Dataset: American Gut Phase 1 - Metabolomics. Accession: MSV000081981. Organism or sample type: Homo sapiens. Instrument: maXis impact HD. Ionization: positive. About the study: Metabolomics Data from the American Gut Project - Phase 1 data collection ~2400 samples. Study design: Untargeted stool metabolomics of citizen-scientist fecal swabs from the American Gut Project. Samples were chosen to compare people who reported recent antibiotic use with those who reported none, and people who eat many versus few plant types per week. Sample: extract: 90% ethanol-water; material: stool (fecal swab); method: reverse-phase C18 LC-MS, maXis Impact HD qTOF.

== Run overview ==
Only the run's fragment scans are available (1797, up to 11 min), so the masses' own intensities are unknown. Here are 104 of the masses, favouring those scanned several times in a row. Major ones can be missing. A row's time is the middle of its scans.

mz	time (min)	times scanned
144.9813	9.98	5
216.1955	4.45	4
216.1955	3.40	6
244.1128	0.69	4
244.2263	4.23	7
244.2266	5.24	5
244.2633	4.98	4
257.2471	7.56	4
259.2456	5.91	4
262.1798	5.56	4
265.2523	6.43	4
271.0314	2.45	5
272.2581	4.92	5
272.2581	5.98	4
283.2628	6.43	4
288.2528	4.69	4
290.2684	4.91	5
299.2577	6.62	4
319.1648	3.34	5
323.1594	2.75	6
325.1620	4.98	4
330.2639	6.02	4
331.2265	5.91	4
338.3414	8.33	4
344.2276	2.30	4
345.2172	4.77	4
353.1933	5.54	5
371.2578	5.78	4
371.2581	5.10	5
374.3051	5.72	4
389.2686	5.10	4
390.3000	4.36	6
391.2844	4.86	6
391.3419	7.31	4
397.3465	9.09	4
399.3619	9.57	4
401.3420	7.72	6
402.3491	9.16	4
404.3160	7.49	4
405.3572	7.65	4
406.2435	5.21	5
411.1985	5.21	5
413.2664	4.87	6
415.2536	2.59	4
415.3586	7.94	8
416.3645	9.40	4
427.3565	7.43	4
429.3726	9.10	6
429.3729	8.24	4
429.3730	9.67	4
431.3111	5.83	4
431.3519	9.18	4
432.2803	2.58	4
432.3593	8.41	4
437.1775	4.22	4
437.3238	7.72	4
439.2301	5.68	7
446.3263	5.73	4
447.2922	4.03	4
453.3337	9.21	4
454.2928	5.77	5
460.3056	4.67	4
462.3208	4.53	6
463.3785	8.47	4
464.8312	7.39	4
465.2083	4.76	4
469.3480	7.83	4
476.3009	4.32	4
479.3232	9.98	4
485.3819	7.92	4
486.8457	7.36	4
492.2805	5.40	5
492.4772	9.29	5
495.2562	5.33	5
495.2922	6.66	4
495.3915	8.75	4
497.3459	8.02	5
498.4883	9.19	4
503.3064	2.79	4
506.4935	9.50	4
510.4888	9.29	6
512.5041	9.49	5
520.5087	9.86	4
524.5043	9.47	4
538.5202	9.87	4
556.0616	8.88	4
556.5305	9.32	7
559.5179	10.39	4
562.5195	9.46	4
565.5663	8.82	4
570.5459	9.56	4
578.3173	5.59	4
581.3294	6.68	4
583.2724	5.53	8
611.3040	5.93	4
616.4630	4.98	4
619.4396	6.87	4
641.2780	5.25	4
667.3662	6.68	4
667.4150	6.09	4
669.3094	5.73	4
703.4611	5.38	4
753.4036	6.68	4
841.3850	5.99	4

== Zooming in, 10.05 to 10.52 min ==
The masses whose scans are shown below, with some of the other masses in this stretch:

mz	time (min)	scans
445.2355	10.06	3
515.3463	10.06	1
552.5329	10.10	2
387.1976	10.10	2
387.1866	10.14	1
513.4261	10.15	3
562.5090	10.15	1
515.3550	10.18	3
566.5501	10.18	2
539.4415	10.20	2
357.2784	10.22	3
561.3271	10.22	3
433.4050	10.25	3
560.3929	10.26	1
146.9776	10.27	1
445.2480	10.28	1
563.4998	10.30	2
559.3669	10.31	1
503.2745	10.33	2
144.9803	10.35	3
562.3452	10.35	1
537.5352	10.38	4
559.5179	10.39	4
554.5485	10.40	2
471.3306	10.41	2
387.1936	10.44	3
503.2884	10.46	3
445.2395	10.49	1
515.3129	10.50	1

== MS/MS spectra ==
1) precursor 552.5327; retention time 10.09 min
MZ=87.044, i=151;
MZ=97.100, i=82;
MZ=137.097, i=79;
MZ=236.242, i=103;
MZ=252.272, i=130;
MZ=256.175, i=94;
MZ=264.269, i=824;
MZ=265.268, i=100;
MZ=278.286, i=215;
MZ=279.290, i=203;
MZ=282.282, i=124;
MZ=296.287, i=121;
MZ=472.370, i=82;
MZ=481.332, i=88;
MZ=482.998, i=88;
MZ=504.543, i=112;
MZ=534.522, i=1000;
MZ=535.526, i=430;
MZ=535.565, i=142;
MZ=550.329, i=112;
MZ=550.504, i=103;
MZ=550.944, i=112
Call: Likely the lipid Cer 35:1;O2 (C35H69NO3, [M+H]+).

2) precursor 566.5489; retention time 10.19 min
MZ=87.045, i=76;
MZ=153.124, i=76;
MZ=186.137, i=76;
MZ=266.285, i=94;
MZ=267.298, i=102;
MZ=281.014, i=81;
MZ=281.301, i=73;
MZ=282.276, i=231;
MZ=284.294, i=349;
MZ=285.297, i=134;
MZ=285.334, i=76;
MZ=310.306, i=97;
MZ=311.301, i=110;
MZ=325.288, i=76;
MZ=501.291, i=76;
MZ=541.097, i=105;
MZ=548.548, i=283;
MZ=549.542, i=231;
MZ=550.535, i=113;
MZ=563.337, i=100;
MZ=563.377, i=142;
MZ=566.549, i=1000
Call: Tentative composition C36H72NO3+.

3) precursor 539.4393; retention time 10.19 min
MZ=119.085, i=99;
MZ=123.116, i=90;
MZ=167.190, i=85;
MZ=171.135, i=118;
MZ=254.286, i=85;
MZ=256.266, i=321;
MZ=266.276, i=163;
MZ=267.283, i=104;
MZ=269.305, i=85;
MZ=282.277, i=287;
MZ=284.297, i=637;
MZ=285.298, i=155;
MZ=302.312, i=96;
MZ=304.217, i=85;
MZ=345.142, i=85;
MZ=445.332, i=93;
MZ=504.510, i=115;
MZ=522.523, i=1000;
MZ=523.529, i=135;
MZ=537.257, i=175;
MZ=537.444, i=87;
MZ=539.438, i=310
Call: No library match. No confident formula. Small ions: 123.116 C9H15+, 119.085 C9H11+.

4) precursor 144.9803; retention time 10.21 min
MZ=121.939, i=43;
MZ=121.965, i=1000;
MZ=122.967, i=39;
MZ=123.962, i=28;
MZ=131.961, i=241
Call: Likely inorganic or metal-containing ion. (p = 0.80)

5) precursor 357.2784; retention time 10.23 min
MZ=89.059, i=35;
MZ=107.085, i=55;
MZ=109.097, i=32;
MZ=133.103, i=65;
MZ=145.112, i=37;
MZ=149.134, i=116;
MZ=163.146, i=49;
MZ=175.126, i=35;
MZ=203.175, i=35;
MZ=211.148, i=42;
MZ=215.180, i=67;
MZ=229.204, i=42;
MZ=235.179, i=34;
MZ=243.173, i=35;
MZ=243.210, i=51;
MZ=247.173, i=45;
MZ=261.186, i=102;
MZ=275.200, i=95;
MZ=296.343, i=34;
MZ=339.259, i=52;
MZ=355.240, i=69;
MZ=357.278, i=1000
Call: Tentative composition C24H37O2+.

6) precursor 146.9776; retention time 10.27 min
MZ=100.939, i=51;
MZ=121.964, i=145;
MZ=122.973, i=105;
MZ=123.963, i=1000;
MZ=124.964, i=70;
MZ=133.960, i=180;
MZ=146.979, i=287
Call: Likely inorganic or metal-containing ion. (p = 0.80)

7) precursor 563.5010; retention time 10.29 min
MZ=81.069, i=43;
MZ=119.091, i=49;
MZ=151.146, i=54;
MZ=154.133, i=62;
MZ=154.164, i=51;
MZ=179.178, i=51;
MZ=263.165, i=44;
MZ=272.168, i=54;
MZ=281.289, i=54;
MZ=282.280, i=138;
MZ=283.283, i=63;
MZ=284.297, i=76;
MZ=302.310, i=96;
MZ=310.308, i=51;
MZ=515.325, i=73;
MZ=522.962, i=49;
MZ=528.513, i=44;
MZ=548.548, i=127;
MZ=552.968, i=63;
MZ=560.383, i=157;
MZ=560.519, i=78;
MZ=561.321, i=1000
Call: Ion formula C36H67O4+; adduct and structure open. A better scan would help confirm this. Some main peaks are unassigned, so the spectrum may be mixed.

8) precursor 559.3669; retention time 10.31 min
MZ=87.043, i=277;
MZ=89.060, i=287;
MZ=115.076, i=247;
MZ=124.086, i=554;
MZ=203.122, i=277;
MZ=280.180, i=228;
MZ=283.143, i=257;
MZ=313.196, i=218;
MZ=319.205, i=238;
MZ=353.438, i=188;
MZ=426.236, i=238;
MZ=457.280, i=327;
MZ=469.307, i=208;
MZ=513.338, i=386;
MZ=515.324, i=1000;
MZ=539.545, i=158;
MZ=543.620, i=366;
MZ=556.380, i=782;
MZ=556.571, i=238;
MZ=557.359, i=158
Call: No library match. No confident formula. Small ions: 124.086 C6H10N3+, 89.060 C4H9O2+, 87.043 C4H7O2+. Commonly read as 89.060 (polyethylene glycol unit), though other structures fit.

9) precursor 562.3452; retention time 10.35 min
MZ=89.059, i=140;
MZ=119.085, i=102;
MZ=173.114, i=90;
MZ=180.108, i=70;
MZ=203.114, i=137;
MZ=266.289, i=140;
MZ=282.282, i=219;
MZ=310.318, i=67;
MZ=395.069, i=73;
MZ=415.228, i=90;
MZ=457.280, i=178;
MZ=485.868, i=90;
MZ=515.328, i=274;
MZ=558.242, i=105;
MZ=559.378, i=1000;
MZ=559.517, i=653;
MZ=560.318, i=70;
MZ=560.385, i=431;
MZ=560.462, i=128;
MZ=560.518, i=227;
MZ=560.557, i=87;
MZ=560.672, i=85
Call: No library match. No confident formula. Small ions: 119.085 C9H11+, 89.059 C4H9O2+.

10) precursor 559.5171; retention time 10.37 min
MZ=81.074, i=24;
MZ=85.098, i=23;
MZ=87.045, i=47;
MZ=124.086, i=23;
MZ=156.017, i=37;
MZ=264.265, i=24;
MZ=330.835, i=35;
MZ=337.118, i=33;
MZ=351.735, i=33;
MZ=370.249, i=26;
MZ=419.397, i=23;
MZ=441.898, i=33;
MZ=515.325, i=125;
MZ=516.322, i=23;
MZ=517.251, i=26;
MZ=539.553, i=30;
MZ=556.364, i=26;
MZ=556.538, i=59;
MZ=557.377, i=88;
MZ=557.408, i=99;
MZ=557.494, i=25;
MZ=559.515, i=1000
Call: Ion formula C34H68N2NaO2+; adduct and structure open. This ion alone may not settle the call.

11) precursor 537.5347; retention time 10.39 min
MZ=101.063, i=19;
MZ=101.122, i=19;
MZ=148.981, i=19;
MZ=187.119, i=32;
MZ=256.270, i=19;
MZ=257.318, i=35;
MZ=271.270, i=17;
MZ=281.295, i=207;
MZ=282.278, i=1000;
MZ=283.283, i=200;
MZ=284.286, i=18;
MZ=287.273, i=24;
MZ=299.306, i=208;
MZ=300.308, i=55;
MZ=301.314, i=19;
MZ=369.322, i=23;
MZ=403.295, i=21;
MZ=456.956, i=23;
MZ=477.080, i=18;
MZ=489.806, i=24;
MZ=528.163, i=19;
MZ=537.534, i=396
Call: Tentatively N-[2-(hexadecanoylamino)ethyl]hexadecanamide, CCCCCCCCCCCCCCCC(=O)NCCNC(=O)CCCCCCCCCCCCCCC or a related isomer (C34H68N2O2, [M+H]+). (p = 0.63). Class: Fatty Acyls. A better scan would help confirm this.
Fragment ions:
537.534 C34H69N2O2+ precursor
282.278 C18H36NO+
281.295 C18H37N2+

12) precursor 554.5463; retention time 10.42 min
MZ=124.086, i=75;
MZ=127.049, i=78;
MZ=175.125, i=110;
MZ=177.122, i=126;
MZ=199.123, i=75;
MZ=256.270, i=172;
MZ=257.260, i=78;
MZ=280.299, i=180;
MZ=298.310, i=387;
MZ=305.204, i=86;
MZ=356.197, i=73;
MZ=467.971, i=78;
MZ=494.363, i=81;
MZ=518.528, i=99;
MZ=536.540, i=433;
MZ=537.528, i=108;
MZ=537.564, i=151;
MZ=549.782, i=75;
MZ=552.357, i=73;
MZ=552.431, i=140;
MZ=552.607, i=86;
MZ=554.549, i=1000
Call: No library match. No confident formula. Small ions: 127.049 C5H7N2O2+, 124.086 C6H10N3+.

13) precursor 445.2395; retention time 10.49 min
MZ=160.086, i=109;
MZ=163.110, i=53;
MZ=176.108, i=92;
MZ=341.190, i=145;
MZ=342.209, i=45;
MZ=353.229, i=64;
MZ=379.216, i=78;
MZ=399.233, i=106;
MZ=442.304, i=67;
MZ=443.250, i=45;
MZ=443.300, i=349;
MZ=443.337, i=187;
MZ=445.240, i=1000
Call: Ion formula C27H30FN4O+; adduct and structure open. A better scan would help confirm this.

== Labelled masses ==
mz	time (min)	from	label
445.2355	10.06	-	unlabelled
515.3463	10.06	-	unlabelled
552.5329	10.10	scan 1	likely Cer 35:1;O2, C35H69NO3 [M+H]+
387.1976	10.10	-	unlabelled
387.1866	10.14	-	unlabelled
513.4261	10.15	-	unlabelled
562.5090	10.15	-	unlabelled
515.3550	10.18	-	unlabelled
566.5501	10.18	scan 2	tentatively C36H72NO3+
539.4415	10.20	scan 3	unlabelled
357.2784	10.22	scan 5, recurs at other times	tentatively C24H37O2+ (perhaps background, or a peak's tail)
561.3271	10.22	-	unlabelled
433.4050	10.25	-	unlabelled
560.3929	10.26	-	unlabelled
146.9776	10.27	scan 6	probably an inorganic or metal-containing ion
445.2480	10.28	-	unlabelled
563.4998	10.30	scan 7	probably C36H67O4+ (the spectrum may be mixed)
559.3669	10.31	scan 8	unlabelled
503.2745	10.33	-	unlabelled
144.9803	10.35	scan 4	probably an inorganic or metal-containing ion
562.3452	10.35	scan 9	unlabelled
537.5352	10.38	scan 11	tentatively N-[2-(hexadecanoylamino)ethyl]hexadecanamide or an isomer, C34H68N2O2 [M+H]+, usually a lab contaminant
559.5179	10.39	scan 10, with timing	probably [M+Na]+ of the molecule that gives 537.5352 (tentatively N-[2-(hexadecanoylamino)ethyl]hexadecanamide or an isomer), usually a lab contaminant
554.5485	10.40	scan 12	unlabelled
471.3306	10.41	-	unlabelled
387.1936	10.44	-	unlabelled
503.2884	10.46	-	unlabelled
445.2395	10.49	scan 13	probably C27H30FN4O+
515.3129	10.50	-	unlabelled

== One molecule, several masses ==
- At 10.38 min, 2 masses probably come from one molecule, tentatively N-[2-(hexadecanoylamino)ethyl]hexadecanamide or an isomer (C34H68N2O2), usually a lab contaminant: 537.5352 [M+H]+ and 559.5179 [M+Na]+.